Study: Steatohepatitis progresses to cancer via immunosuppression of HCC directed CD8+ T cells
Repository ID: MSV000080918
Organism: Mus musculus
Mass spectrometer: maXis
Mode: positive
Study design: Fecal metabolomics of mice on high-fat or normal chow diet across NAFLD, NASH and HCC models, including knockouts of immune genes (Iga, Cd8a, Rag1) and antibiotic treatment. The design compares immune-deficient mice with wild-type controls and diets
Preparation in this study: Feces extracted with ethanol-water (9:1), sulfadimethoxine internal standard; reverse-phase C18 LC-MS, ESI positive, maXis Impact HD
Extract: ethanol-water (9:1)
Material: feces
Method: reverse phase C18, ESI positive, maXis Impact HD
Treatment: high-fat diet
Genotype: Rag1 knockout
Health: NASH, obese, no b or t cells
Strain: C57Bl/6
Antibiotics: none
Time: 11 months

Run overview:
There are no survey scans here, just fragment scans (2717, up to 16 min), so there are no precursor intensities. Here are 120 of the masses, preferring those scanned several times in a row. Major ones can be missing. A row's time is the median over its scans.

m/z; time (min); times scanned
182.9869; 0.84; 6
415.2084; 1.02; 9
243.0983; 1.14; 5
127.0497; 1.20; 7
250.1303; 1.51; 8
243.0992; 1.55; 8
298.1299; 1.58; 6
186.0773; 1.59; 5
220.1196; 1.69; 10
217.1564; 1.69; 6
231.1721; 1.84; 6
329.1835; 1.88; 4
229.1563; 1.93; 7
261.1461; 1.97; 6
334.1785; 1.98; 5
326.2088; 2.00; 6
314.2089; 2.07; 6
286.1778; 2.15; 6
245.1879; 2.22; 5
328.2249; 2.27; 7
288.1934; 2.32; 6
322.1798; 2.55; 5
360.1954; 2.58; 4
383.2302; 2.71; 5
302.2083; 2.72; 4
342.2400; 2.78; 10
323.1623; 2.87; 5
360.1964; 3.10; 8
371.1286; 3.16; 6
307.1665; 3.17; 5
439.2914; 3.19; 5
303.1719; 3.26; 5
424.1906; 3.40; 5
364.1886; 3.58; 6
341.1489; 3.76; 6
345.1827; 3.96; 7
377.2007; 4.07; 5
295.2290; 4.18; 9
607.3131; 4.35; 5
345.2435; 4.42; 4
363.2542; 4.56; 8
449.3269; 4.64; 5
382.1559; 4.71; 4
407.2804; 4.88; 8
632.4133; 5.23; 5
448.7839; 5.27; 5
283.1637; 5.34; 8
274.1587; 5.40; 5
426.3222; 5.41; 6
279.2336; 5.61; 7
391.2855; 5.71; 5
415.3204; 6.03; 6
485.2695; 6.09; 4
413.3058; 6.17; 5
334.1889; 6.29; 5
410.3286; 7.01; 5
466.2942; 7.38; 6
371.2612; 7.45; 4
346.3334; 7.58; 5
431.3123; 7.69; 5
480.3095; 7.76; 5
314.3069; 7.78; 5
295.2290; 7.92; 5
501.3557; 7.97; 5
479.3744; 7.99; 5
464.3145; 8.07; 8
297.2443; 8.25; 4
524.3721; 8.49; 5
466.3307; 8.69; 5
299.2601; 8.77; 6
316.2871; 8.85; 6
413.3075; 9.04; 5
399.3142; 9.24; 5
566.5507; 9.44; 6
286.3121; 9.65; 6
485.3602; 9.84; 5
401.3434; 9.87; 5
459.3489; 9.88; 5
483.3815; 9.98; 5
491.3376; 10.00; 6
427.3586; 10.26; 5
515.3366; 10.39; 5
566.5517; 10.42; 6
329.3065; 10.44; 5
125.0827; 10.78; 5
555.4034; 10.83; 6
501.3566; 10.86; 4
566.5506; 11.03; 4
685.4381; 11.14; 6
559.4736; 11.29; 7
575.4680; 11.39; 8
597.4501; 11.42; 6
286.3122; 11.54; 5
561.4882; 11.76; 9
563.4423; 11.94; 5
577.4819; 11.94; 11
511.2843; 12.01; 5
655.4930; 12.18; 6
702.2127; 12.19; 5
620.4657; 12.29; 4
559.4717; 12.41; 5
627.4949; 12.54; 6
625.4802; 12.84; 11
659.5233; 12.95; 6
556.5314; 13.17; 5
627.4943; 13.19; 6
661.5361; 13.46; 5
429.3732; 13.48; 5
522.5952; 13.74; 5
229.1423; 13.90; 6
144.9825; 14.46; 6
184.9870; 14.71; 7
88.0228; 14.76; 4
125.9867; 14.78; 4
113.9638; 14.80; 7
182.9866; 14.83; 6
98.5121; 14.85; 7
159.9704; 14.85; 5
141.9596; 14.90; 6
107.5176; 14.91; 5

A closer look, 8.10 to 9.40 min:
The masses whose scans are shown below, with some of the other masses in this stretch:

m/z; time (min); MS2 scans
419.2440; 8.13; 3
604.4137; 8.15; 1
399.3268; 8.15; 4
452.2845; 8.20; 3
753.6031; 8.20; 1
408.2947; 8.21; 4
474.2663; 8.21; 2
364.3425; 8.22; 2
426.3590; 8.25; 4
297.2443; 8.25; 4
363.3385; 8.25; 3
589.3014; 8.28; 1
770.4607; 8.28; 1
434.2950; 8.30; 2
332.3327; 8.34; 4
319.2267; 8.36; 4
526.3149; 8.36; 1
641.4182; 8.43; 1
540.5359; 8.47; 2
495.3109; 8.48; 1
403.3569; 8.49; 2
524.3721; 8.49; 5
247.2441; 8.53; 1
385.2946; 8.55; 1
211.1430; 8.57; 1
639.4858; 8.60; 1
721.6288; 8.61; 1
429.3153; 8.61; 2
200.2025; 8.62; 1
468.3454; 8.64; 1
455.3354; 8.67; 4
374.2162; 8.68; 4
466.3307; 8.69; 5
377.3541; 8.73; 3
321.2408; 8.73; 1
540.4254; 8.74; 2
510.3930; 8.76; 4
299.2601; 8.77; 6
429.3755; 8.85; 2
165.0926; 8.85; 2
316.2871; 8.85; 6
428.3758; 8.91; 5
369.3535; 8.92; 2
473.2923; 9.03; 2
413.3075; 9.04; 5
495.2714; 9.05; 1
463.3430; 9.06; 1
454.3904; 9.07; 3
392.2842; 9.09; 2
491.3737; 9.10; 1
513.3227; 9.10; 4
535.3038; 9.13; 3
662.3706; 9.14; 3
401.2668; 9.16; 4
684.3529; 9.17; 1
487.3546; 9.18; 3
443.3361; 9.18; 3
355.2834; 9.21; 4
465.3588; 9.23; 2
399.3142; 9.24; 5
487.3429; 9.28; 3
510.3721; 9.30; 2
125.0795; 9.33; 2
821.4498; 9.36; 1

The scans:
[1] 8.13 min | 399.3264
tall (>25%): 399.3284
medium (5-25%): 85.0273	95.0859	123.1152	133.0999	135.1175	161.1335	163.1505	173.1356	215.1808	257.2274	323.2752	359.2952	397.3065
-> The ion is C27H43O2+. Confidence 1.00.
Peak assignments: m/z 85.0273 C4H5O2+; m/z 95.0859 C7H11+; m/z 123.1152 C9H15+; m/z 133.0999 C10H13+; m/z 135.1175 C10H15+; m/z 161.1335 C12H17+; m/z 215.1808 C16H23+ loss of C11H20O2; m/z 257.2274 C19H29+ loss of C8H14O2; m/z 323.2752 C24H35+ loss of C3H8O2; m/z 359.2952 C24H39O2+ loss of C3H4; m/z 399.3284 C27H43O2+ precursor

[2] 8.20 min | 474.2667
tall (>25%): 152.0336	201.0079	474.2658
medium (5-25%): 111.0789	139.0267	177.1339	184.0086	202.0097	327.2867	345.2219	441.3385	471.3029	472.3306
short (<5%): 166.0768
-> Ion formula probably C25H41NNaO4S+. This scan alone may not settle the call. Confidence 0.60.
Candidates for C25H41NO4S [M+Na]+, with the chance of each: CC(=O)NC(CS(=O)CC=C(C)CCC=C(C)CCC=C(C)CCC=C(C)C)C(=O)O: 26%; other: 74%
Peak assignments: m/z 152.0336 C7H6NO3+; m/z 327.2867 C20H39O3+ loss of C5H2NNaOS; m/z 345.2219 C20H34NaOS+ loss of C5H7NO3; m/z 474.2658 C25H41NNaO4S+ precursor

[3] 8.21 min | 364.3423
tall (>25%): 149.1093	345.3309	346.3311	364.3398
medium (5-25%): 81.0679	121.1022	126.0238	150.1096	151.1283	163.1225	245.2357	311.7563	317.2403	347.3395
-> Losses from the precursor: H2O to 346.3311. By mass alone: 121.1022 C9H13+. No confident formula. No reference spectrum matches.

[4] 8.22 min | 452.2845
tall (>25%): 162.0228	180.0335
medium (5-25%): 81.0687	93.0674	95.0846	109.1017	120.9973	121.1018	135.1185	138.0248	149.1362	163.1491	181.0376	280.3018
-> [M+H]+ of C25H41NO4S; best candidate, uncertain: CC(=O)NC(CS(=O)CC=C(C)CCC=C(C)CCC=C(C)CCC=C(C)C)C(=O)O. Confidence 0.53.
Candidates for C25H41NO4S [M+H]+, with the chance of each: CC(=O)NC(CS(=O)CC=C(C)CCC=C(C)CCC=C(C)CCC=C(C)C)C(=O)O: 53%; other: 47%
Peak assignments: m/z 81.0687 C6H9+; m/z 95.0846 C7H11+; m/z 109.1017 C8H13+; m/z 121.1018 C9H13+; m/z 162.0228 C5H8NO3S+; m/z 163.1491 C12H19+; m/z 180.0335 C5H10NO4S+; m/z 280.3018 C19H38N+ loss of C6H4O4S

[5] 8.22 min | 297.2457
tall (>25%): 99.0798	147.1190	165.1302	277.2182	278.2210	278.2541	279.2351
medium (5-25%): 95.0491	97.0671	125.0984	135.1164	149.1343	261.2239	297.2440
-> Losses from the precursor: H2O to 279.2351, 2 H2O to 261.2239. No confident formula. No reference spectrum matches.

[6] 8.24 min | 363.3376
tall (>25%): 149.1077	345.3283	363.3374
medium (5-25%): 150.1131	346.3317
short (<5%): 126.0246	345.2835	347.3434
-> Likely formula C23H42N2O ([M+H]+, ion C23H43N2O+). Confidence 0.91.
Peak assignments: m/z 149.1077 C9H13N2+; m/z 345.3283 C23H41N2+ loss of H2O; m/z 363.3374 C23H43N2O+ precursor

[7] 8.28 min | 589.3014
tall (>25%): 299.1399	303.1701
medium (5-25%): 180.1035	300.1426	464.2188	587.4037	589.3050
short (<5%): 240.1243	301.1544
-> [M+H]+ of C33H40N4O6; a weak lead is C=CC1=C(C)C(Cc2[nH]c(Cc3[nH]c(C=C4NC(=O)C(C)=C4CC)c(C)c3CCC(=O)O)c(CCC(=O)O)c2C)NC1=O or something close to it. Confidence 0.51.
Peak assignments: m/z 180.1035 C10H14NO2+; m/z 240.1243 C12H18NO4+; m/z 301.1544 C17H21N2O3+; m/z 303.1701 C17H23N2O3+; m/z 589.3050 C33H41N4O6+ precursor

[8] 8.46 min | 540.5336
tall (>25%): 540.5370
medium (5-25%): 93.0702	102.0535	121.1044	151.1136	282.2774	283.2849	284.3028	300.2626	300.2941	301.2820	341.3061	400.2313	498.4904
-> Losses from the precursor: C3H6 to 498.4904. By mass alone: 102.0535 C4H8NO2+, 93.0702 C7H9+. No confident formula. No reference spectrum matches.

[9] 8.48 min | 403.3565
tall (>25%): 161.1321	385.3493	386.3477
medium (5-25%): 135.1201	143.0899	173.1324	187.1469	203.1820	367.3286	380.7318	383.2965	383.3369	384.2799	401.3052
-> The ion is C27H47O2+. Confidence 0.99.
Candidates for C27H46O2 [M+H]+, with the chance of each: 25-Hydroxycholesterol, CC(CCCC(C)(C)O)C1CCC2C3CC=C4CC(O)CCC4(C)C3CCC12C: 21%; 20S-Hydroxycholesterol, CC(C)CCCC(C)(O)C1CCC2C3CC=C4CC(O)CCC4(C)C3CCC21C: 13%; 5Alpha-Cholestan-3Beta-Ol-6-One, CC(C)CCCC(C)C1CCC2C3CC(=O)C4CC(O)CCC4(C)C3CCC12C: 4%; other: 62%
Peak assignments: m/z 161.1321 C12H17+; m/z 173.1324 C13H17+; m/z 187.1469 C14H19+; m/z 385.3493 C27H45O+ loss of H2O

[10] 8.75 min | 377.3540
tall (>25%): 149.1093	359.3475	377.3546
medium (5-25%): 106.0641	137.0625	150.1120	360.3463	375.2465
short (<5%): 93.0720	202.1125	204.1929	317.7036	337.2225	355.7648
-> No confident formula. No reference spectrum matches.

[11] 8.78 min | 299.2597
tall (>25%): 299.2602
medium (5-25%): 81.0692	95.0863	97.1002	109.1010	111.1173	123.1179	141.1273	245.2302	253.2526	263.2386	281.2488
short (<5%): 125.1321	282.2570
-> The ion is C18H35O3+. Confidence 1.00.
Peak assignments: m/z 81.0692 C6H9+; m/z 95.0863 C7H11+; m/z 97.1002 C7H13+; m/z 109.1010 C8H13+ loss of C10H22O3; m/z 111.1173 C8H15+ loss of C10H20O3; m/z 123.1179 C9H15+ loss of C9H20O3; m/z 125.1321 C9H17+ loss of C9H18O3; m/z 141.1273 C9H17O+ loss of C9H18O2; m/z 253.2526 C17H33O+ loss of CH2O2; m/z 263.2386 C18H31O+ loss of 2 H2O; m/z 281.2488 C18H33O2+ loss of H2O; m/z 299.2602 C18H35O3+ precursor

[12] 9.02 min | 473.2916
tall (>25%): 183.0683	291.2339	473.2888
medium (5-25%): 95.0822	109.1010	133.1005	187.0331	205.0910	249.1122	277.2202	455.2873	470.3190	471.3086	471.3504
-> No confident formula. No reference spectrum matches.

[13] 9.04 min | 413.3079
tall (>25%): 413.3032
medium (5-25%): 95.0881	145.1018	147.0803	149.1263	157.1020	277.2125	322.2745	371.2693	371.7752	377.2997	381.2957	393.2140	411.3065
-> Ion formula probably C27H41O3+. This scan alone may not settle the call.

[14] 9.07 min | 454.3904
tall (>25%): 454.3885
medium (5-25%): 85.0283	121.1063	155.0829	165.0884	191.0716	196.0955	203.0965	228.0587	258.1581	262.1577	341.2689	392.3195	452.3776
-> The ion is C27H52NO4+. This scan alone may not settle the call.

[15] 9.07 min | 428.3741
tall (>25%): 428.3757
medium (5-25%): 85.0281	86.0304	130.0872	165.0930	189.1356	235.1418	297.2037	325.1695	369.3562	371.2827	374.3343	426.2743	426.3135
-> Ion formula probably C25H50NO4+.

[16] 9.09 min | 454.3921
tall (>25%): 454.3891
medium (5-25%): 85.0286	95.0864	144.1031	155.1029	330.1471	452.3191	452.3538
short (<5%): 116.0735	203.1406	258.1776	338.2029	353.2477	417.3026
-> The ion is C27H52NO4+. This scan alone may not settle the call.

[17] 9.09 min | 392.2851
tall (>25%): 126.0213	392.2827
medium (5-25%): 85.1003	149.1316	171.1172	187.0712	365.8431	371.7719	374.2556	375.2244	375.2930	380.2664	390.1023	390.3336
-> [M+H]+ of C20H41NO4S; a weak lead is Tau-C18:0, CCCCCCCCCCCCCCCCCC(=O)NCCS(=O)(=O)O or something close to it. This scan alone may not settle the call. Confidence 0.52.
Peak assignments: m/z 85.1003 C6H13+; m/z 126.0213 C2H8NO3S+; m/z 149.1316 C11H17+; m/z 171.1172 C13H15+; m/z 392.2827 C20H42NO4S+ precursor

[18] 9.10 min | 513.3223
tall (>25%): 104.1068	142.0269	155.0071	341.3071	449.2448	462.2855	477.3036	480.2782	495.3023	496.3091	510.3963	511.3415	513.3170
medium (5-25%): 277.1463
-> Ion formula probably C24H50O9P+. This scan alone may not settle the call. Much of the strong signal is not assigned to this ion.

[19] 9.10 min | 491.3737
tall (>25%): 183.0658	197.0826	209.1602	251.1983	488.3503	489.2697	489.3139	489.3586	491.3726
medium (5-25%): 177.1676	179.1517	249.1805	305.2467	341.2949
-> Ion formula probably C30H51O5+.

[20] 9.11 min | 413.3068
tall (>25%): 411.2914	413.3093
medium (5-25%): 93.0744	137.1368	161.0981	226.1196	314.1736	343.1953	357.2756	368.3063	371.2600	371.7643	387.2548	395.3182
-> Losses from the precursor: C3H6 to 371.2600. No confident formula. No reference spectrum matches.

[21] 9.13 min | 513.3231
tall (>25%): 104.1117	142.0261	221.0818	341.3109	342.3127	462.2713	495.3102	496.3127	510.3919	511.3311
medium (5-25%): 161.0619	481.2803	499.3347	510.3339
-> Ion formula probably C24H50O9P+. This scan alone may not settle the call.

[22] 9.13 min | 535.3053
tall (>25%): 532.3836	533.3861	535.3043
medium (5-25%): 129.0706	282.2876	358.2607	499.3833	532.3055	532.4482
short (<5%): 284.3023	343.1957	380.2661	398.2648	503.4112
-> Ion formula probably C24H49NaO9P+. This scan alone may not settle the call.

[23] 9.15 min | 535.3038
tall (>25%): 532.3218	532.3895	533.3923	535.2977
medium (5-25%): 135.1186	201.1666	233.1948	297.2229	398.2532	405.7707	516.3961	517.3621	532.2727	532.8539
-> Ion formula probably C24H49NaO9P+. This scan alone may not settle the call. Much of the strong signal is not assigned to this ion.

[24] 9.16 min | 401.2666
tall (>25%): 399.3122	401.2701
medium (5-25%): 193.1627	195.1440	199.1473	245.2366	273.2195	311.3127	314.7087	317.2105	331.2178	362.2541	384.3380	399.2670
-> Ion formula probably C23H38NaO4+. This scan alone may not settle the call.

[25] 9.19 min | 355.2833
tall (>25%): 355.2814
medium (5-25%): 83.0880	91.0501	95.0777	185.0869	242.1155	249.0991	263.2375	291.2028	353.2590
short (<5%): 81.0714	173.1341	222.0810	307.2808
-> The ion is C21H39O4+. This scan alone may not settle the call.

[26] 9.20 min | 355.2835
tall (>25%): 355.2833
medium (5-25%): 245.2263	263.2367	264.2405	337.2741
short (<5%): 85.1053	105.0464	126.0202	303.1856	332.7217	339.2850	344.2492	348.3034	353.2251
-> A weak lead: MG 18:2, C21H38O4, [M+H]+.

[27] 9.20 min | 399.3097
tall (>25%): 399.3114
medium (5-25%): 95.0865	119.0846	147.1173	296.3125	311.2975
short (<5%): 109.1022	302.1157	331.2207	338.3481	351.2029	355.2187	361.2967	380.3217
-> By mass alone: 147.1173 C11H15+, 109.1022 C8H13+, 95.0865 C7H11+. Tentative formulas, best first: C23H43O5+, score 0.20. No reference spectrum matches.

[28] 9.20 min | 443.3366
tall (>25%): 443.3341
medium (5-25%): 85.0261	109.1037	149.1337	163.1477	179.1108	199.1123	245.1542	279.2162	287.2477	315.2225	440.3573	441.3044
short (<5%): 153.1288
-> By mass alone: 153.1288 C10H17O+, 149.1337 C11H17+. No confident formula. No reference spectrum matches.

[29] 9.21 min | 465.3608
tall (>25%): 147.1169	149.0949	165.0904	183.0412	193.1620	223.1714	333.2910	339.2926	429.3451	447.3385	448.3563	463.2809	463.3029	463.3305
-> No confident formula. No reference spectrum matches.

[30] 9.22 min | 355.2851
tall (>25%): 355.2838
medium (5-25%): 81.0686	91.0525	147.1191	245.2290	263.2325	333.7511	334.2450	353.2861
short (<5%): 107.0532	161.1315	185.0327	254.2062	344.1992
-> Ion formula probably C21H39O4+.

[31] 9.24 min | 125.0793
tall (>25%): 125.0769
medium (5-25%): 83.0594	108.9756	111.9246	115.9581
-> Likely inorganic or metal-containing ion. This scan alone may not settle the call. Confidence 0.71.

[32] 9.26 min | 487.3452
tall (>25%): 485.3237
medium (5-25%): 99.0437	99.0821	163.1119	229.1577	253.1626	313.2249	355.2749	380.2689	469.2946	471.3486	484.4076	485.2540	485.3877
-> By mass alone: 99.0821 C6H11O+. No confident formula. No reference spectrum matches.

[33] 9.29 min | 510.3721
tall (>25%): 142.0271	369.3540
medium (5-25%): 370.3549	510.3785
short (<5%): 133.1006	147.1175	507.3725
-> [M+H]+ of C29H52NO4P; probably CC(C)CCCC(C)C1CCC2C3CC=C4CC(OP(=O)(O)OCCN)CCC4(C)C3CCC12C or a near isomer. Confidence 0.76.
Candidates for C29H52NO4P [M+H]+, with the chance of each: CC(C)CCCC(C)C1CCC2C3CC=C4CC(OP(=O)(O)OCCN)CCC4(C)C3CCC12C: 35%; other: 65%
Peak assignments: m/z 133.1006 C10H13+; m/z 147.1175 C11H15+; m/z 369.3540 C27H45+ loss of C2H8NO4P

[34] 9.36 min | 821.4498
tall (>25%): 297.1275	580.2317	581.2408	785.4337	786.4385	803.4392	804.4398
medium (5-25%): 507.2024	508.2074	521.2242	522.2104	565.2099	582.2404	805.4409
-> Losses from the precursor: H2O to 803.4392, 2 H2O to 785.4337. No confident formula. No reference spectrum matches.

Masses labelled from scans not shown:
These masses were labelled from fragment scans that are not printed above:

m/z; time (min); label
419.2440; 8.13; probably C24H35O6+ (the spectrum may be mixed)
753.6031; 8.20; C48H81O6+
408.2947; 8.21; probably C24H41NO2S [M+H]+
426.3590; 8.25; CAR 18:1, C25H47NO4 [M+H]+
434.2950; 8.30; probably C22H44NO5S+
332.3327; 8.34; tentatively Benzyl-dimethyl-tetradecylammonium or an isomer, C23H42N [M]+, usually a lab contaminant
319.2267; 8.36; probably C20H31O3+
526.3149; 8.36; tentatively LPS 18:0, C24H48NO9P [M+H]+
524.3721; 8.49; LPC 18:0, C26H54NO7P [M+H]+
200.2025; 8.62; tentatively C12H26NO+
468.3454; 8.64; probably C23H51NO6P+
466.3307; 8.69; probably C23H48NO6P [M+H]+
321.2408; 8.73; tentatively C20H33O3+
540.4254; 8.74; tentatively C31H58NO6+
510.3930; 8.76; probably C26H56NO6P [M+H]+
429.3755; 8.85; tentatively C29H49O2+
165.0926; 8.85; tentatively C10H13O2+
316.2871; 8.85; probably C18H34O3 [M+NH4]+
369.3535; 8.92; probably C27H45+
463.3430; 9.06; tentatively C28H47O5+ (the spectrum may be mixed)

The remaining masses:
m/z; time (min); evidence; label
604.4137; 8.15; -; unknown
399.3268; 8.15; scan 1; C27H43O2+
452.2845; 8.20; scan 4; tentatively CC(=O)NC(CS(=O)CC=C(C)CCC=C(C)CCC=C(C)CCC=C(C)C)C(=O)O, C25H41NO4S [M+H]+
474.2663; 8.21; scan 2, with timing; probably [M+Na]+ of the molecule that gives 452.2845 (C25H41NO4S)
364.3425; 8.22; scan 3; unknown
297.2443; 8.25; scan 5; unknown
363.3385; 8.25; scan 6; probably C23H42N2O [M+H]+
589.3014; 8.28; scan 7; tentatively C=CC1=C(C)C(Cc2[nH]c(Cc3[nH]c(C=C4NC(=O)C(C)=C4CC)c(C)c3CCC(=O)O)c(CCC(=O)O)c2C)NC1=O or an isomer, C33H40N4O6 [M+H]+
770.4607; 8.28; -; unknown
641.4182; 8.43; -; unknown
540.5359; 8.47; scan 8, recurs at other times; unknown (perhaps background, or a peak's tail)
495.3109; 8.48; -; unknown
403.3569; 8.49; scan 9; C27H47O2+
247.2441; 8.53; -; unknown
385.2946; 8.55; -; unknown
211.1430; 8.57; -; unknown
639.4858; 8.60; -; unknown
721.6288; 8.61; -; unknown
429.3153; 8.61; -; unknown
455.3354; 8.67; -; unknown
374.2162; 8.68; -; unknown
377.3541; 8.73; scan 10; unknown
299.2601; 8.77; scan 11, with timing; probably [M+H]+ of the molecule that gives 316.2871 (C18H34O3)
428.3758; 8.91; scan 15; tentatively C25H50NO4+
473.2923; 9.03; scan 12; unknown
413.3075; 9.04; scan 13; tentatively C27H41O3+
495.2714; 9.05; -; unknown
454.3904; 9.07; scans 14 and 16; probably C27H52NO4+
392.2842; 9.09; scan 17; tentatively Tau-C18:0 or an isomer, C20H41NO4S [M+H]+
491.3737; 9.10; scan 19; tentatively C30H51O5+
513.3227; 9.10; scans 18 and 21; tentatively C24H50O9P+ (the spectrum may be mixed)
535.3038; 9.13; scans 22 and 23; tentatively C24H49NaO9P+
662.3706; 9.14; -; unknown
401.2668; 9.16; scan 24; tentatively C23H38NaO4+
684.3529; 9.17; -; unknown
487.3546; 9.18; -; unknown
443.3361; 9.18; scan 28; unknown
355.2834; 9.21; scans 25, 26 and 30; tentatively MG 18:2, C21H38O4 [M+H]+
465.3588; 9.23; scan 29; unknown
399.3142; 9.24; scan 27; unknown
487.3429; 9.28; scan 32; unknown
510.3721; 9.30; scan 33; likely CC(C)CCCC(C)C1CCC2C3CC=C4CC(OP(=O)(O)OCCN)CCC4(C)C3CCC12C or an isomer, C29H52NO4P [M+H]+
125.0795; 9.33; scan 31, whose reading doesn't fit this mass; unknown
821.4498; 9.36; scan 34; unknown

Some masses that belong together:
- At 8.20 min, 2 masses probably come from one molecule, tentatively CC(=O)NC(CS(=O)CC=C(C)CCC=C(C)CCC=C(C)CCC=C(C)C)C(=O)O (C25H41NO4S): 452.2845 [M+H]+ and 474.2663 [M+Na]+.
- At 8.85 min, 2 masses probably come from one molecule, C18H34O3: 316.2871 [M+NH4]+ and 299.2601 [M+H]+.